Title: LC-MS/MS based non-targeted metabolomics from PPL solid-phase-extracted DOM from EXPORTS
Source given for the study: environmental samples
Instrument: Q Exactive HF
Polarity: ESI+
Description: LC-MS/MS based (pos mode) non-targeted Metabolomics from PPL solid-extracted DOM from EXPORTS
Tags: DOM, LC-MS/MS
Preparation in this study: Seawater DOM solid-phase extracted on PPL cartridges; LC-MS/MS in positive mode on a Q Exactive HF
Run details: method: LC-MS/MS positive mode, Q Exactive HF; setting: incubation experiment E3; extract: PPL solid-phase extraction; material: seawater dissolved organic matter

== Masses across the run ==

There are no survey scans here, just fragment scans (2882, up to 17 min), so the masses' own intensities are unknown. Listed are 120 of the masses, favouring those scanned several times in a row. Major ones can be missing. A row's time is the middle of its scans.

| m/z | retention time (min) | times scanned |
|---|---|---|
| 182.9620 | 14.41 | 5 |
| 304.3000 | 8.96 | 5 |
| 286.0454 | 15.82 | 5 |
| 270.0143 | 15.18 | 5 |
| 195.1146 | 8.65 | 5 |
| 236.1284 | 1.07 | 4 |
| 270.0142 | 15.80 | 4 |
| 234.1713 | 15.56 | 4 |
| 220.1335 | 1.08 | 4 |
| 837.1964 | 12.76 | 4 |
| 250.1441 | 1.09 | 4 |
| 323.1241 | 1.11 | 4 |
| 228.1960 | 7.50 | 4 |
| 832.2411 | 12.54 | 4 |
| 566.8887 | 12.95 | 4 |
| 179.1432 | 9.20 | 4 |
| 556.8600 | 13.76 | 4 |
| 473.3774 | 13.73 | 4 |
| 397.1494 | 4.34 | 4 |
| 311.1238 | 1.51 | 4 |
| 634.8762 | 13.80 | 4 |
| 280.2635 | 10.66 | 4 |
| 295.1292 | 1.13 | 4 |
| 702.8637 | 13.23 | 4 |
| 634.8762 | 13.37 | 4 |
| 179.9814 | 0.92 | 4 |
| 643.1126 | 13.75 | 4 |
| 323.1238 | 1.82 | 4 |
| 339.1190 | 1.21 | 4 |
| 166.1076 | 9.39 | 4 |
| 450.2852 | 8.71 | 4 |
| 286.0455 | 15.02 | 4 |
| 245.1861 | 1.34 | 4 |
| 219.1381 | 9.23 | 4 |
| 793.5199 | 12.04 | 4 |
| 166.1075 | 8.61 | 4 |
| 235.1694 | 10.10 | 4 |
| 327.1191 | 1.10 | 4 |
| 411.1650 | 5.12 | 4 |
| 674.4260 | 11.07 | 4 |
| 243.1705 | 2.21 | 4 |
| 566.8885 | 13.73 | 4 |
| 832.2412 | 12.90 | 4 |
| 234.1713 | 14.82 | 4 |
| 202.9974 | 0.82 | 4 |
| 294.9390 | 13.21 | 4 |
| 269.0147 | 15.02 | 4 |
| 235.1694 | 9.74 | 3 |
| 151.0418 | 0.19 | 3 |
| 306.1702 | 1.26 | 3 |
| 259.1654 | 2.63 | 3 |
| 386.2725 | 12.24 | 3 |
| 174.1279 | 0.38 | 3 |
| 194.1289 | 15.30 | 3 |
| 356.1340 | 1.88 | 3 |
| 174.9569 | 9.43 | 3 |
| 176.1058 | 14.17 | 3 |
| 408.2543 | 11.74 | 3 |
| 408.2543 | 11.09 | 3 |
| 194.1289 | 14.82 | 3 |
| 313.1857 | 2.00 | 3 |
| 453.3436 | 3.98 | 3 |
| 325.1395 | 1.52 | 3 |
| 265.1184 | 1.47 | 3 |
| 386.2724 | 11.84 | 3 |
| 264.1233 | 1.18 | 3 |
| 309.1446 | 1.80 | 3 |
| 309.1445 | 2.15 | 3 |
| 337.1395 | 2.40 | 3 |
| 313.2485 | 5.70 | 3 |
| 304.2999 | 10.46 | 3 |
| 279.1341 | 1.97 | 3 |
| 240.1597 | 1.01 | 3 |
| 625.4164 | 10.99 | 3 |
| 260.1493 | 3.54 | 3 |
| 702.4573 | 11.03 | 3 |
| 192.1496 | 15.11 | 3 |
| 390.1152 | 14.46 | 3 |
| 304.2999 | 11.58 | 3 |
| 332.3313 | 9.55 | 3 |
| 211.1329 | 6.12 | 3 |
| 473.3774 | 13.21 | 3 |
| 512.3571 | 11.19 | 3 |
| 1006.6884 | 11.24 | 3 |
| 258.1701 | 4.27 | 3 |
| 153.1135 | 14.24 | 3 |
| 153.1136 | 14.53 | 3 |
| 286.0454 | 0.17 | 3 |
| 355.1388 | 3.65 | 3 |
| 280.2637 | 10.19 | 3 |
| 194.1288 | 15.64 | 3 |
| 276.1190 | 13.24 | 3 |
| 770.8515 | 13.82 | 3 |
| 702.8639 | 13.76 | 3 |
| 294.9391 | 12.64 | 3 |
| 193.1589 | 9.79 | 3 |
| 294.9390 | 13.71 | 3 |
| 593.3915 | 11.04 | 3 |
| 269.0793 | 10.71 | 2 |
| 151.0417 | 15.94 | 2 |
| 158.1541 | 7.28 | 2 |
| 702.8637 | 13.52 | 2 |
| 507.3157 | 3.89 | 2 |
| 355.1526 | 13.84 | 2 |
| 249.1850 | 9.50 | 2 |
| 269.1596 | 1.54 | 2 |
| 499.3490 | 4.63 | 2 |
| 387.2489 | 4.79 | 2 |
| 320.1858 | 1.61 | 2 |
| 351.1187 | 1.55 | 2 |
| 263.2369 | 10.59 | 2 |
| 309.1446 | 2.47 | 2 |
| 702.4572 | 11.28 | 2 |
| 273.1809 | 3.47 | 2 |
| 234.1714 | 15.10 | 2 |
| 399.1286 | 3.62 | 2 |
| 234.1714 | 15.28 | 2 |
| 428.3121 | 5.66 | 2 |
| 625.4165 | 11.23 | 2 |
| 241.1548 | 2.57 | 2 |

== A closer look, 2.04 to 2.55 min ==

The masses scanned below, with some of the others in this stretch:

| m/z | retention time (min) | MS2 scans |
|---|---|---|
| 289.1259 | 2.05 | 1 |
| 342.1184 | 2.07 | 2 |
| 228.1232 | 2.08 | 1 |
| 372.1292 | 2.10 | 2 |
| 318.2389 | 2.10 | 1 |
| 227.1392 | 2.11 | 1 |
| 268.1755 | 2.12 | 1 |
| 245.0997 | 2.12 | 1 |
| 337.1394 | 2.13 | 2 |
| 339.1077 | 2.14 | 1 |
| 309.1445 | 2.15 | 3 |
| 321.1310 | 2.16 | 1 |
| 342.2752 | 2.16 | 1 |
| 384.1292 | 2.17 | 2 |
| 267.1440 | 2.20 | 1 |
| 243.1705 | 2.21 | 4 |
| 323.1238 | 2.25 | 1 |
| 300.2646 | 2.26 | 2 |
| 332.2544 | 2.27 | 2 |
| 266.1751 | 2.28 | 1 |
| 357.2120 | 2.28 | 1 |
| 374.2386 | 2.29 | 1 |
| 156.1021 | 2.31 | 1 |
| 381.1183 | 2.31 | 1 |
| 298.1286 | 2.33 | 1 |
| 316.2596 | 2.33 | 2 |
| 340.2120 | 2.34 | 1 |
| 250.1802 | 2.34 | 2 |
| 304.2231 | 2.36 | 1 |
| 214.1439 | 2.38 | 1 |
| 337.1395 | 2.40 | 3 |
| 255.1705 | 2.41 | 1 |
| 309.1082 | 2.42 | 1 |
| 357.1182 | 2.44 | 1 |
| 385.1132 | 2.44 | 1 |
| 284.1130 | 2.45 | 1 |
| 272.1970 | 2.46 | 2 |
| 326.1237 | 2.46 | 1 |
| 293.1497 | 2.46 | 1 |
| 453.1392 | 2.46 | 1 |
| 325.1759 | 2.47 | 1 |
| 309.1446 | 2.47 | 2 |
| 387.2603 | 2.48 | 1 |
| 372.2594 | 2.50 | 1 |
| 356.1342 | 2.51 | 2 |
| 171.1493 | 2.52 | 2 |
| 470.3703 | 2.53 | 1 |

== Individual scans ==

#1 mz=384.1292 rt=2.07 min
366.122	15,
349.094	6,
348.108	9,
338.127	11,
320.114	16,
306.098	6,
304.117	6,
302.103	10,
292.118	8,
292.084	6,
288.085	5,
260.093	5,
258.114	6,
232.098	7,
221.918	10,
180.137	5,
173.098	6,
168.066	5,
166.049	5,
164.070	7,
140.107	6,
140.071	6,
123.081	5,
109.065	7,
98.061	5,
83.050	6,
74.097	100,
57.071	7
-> Neutral losses: CH2O2 + H2O to 320.114. Peaks explained: 320.114 C16H18NO6+, 74.097 C4H12N+. Best ion formula, uncertain: C17H22NO9+. Estimated probability 0.70.

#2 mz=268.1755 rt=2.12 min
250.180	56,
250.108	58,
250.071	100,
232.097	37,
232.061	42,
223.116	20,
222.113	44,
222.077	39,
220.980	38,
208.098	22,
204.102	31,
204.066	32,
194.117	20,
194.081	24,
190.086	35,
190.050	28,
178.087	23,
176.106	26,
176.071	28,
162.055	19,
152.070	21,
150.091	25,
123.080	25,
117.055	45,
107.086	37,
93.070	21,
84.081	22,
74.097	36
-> Best ion formula, uncertain: C11H26NO6+. The call may need more than this one scan.

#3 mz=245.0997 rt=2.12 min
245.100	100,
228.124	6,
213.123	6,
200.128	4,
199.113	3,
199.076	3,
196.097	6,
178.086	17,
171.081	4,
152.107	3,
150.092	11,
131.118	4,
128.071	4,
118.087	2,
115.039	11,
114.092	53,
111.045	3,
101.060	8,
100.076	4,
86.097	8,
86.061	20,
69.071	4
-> Low-mass fragments fit 150.092 C9H12NO+, 114.092 C6H12NO+, 101.060 C5H9O2+, 86.097 C5H12N+, 86.061 C4H8NO+.

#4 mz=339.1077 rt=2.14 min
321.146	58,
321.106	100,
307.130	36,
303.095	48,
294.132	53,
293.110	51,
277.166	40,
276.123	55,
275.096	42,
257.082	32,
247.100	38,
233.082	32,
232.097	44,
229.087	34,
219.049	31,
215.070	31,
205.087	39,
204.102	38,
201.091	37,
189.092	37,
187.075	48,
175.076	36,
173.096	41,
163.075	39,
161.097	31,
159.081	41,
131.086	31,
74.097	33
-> Neutral losses: C6H8O6 to 163.075. Ion C16H19O8+, likely [M+H]+ of C16H18O8; structure open. A better scan would help confirm this. Estimated probability 0.80.

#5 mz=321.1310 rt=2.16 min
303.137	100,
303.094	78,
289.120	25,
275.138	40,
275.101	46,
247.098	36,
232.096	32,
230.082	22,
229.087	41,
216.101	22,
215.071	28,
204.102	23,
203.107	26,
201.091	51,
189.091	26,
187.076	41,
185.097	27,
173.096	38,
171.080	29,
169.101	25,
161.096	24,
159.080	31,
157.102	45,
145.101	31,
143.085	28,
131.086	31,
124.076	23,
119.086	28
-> Low-mass fragments fit 157.102 C12H13+, 145.101 C11H13+, 131.086 C10H11+, 124.076 C7H10NO+, 119.086 C9H11+.

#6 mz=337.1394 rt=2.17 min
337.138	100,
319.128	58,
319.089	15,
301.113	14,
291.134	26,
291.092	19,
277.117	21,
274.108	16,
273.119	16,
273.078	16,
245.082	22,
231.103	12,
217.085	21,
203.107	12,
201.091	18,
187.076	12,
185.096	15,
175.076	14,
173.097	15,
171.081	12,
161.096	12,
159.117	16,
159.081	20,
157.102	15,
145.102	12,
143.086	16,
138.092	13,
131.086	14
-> Neutral losses: CH2O2 to 291.134. Low-mass fragments fit 159.117 C12H15+, 159.081 C11H11O+, 157.102 C12H13+, 143.086 C11H11+, 131.086 C10H11+.

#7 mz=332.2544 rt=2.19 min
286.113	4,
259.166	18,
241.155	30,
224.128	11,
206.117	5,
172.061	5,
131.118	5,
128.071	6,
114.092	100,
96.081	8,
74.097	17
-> Fragment formulas: 259.166 C12H23N2O4+, 114.092 C6H12NO+, 74.097 C4H12N+. Best ion formula, uncertain: C16H34N3O4+. Estimated probability 0.57.

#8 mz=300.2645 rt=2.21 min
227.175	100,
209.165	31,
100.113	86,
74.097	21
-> Low-mass fragments fit 100.113 C6H14N+, 74.097 C4H12N+.

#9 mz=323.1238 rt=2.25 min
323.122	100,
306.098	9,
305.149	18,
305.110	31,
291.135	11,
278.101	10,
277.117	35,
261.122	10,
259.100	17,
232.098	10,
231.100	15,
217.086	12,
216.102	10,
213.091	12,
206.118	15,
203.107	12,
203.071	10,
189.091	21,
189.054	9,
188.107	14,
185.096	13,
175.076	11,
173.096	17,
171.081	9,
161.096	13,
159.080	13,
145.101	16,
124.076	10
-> Neutral losses: NH3 to 306.098. Low-mass fragments fit 161.096 C11H13O+, 145.101 C11H13+, 124.076 C7H10NO+.

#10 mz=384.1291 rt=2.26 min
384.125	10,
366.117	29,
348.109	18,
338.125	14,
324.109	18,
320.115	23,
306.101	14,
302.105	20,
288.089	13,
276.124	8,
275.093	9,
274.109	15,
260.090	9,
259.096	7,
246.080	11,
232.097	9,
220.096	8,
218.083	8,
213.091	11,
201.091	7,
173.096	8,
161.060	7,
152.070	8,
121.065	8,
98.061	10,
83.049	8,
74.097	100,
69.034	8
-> Neutral losses: 2 H2O to 348.109, CH2O2 to 338.125, C2H4O2 to 324.109, CH2O2 + H2O to 320.115. Best ion formula, uncertain: C17H22NO9+. Estimated probability 0.81.

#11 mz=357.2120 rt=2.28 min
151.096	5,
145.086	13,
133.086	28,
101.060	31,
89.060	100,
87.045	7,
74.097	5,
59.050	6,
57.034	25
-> Peaks explained: 133.086 C6H13O3+, 101.060 C5H9O2+, 89.060 C4H9O2+. Ion C15H33O9+, likely [M+H]+ of C15H32O9; structure open. Estimated probability 0.98.
Possible structures for C15H32O9 [M+H]+ (probability): 1,3-bis[2-[2-(2-hydroxyethoxy)ethoxy]ethoxy]propan-2-ol, OCCOCCOCCOCC(O)COCCOCCOCCO 0.16; other 0.84

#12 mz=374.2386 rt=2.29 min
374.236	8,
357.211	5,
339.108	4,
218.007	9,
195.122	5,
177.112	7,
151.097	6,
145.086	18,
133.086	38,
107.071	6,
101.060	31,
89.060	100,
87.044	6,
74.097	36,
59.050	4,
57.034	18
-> Elutes with scan 11, and together they fit one molecule, C15H32O9, as [M+H]+ there and [M+NH4]+ here. The ion is then C15H36NO9+.

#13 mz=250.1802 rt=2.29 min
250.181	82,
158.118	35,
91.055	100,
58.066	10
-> Fragments: 158.118 C8H16NO2+, 91.055 C7H7+, 58.066 C3H8N+. Ion C15H24NO2+, likely [M]+ of C15H24NO2; structure open. Estimated probability 0.91.
Possible structures (probability): C[N+](C)(CCCCCC(=O)O)Cc1ccccc1 as [M]+ (in silico) 0.21; 8-(benzylamino)octanoic acid, O=C(O)CCCCCCCNCc1ccccc1 as [M+H]+ 0.03; other 0.76

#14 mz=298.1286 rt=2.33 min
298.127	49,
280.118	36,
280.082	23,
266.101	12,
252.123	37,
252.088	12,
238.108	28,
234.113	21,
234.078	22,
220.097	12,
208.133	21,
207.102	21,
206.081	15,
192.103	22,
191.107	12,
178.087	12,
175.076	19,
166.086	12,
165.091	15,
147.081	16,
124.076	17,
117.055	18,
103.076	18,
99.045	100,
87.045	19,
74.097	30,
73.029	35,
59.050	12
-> Fragment formulas: 252.123 C13H18NO4+, 99.045 C5H7O2+. Composition C14H20NO6+; not identified further. Estimated probability 0.99.

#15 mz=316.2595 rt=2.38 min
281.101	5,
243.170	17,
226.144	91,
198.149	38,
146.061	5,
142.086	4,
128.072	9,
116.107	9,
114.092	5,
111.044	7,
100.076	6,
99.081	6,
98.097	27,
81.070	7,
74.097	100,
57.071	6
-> Low-mass fragments fit 128.072 C6H10NO2+, 116.107 C6H14NO+, 111.044 C6H7O2+, 98.097 C6H12N+, 74.097 C4H12N+.

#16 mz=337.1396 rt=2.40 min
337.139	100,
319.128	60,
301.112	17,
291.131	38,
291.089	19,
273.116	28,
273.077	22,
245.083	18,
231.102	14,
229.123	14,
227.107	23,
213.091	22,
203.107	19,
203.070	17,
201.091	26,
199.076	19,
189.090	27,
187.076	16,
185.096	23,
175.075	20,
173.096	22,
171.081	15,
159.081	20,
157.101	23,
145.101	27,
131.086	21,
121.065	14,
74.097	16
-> Best ion formula, uncertain: C16H21N2O6+. A better scan would help confirm this. Estimated probability 0.81.

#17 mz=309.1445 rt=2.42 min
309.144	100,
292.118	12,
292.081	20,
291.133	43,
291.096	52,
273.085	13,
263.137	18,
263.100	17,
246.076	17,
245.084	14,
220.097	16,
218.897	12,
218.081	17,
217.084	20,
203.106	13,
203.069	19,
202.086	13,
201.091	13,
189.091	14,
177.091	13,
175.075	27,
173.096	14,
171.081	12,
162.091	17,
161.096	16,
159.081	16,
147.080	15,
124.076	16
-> Neutral losses: NH3 to 292.118, C3H9NO2 to 218.081. Best ion formula, uncertain: C15H21N2O5+. A better scan would help confirm this.

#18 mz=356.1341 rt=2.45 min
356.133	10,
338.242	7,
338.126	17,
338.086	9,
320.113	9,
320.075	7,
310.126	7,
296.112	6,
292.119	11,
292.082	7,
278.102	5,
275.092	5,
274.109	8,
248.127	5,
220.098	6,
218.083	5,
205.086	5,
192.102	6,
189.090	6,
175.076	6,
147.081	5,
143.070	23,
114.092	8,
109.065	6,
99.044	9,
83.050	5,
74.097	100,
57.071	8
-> Neutral losses: CH2O2 + H2O to 292.119. Fragment formulas: 292.119 C15H18NO5+, 143.070 C7H11O3+, 74.097 C4H12N+. Ion C16H22NO8+, likely [M+H]+ of C16H21NO8; structure open. Estimated probability 0.85.

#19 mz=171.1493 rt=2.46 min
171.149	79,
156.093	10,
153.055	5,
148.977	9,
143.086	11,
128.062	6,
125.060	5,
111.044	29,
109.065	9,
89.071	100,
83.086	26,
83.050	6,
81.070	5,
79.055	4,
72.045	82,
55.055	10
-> Assigned ions: 89.071 C3H9N2O+, 83.086 C6H11+, 72.045 C3H6NO+. Tentatively 3-Cyclohexyl-1,1-dimethylurea, CN(C)C(=O)NC1CCCCC1 (C9H18N2O, [M+H]+). Estimated probability 0.63.
Possible structures for C9H18N2O [M+H]+ (probability): 3-Cyclohexyl-1,1-dimethylurea, CN(C)C(=O)NC1CCCCC1 0.63; other 0.37

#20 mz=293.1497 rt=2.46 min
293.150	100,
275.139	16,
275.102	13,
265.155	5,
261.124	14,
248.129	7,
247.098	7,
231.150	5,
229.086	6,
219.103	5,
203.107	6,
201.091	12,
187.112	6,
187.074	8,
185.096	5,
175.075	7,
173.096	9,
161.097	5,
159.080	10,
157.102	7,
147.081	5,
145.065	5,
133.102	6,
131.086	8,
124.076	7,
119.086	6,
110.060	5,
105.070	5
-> Neutral losses: H2O to 275.139, CO to 265.155, CH4O to 261.124, CH3NO to 248.129. Assigned ions: 275.139 C15H19N2O3+, 261.124 C14H17N2O3+. Best ion formula, uncertain: C15H21N2O4+. Estimated probability 0.84.

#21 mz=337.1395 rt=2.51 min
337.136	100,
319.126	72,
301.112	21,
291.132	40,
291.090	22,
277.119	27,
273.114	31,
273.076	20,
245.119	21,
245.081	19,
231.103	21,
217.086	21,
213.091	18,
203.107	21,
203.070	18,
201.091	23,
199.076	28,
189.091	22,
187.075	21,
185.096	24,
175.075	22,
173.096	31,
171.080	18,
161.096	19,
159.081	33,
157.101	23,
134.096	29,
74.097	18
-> Reads as metal adduct ion. Estimated probability 0.53.

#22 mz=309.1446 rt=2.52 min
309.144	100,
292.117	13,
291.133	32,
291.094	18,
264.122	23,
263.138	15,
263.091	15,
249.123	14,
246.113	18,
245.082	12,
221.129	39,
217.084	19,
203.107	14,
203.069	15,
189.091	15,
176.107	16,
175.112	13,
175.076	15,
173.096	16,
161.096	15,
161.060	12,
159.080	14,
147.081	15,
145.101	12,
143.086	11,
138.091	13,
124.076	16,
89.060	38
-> Neutral losses: C2H4O2 to 249.123. Assigned product ions: 246.113 C14H16NO3+, 221.129 C12H17N2O2+, 176.107 C11H14NO+, 173.096 C12H13O+, 124.076 C7H10NO+, 89.060 C4H9O2+. Best ion formula, uncertain: C15H21N2O5+. Estimated probability 0.89.

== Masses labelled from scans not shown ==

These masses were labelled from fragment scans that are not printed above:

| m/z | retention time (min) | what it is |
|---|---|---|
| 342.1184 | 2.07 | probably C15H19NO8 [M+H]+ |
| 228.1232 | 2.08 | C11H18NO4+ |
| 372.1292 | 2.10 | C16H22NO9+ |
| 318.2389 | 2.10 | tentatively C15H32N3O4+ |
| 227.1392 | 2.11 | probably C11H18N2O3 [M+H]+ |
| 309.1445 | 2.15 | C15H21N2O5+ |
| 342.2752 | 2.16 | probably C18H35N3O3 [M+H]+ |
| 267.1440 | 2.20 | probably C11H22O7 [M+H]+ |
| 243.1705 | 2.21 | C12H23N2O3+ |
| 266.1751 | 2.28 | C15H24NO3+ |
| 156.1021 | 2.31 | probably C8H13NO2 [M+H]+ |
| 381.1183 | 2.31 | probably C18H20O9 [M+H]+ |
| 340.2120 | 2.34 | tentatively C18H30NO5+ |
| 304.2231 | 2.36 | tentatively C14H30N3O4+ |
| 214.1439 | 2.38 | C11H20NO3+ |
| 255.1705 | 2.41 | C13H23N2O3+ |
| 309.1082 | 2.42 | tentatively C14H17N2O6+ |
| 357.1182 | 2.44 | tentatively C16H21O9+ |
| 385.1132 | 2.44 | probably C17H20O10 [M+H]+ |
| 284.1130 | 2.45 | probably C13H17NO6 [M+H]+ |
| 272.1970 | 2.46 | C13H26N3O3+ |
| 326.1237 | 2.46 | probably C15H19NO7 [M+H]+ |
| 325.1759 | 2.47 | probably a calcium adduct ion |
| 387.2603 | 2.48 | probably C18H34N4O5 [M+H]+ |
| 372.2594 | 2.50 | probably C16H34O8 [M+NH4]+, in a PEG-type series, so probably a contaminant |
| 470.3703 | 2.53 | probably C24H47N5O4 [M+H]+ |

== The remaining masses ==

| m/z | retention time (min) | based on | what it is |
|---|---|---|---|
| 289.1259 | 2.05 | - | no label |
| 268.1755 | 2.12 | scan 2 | tentatively C11H26NO6+ |
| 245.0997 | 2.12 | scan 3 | no label |
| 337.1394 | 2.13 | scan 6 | no label |
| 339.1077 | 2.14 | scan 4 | probably C16H18O8 [M+H]+ |
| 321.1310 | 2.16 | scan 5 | no label |
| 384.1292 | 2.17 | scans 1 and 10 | tentatively C17H22NO9+ |
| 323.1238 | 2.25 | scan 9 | no label |
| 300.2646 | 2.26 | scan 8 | no label |
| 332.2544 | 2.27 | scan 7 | tentatively C16H34N3O4+ |
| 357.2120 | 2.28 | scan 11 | probably C15H32O9 [M+H]+, in a PEG-type series, so probably a contaminant |
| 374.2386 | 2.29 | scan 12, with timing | probably [M+NH4]+ of the molecule that gives 357.2120 (C15H32O9), in a PEG-type series, so probably a contaminant |
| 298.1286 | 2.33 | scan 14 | C14H20NO6+ |
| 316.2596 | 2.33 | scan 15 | no label |
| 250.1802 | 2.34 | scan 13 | probably C15H24NO2 [M]+ |
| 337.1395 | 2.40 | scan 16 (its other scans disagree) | tentatively C16H21N2O6+ |
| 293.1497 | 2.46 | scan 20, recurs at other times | tentatively C15H21N2O4+ (perhaps background, or a peak's tail) |
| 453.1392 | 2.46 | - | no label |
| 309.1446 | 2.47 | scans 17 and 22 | tentatively C15H21N2O5+ |
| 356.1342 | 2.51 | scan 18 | probably C16H21NO8 [M+H]+ |
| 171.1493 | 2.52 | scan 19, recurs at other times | tentatively 3-Cyclohexyl-1,1-dimethylurea, C9H18N2O [M+H]+ (perhaps background, or a peak's tail) |

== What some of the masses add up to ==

- At 2.28 min, 2 masses probably come from one molecule, C15H32O9, in a PEG-type series, so probably a contaminant: 357.2120 [M+H]+ and 374.2386 [M+NH4]+.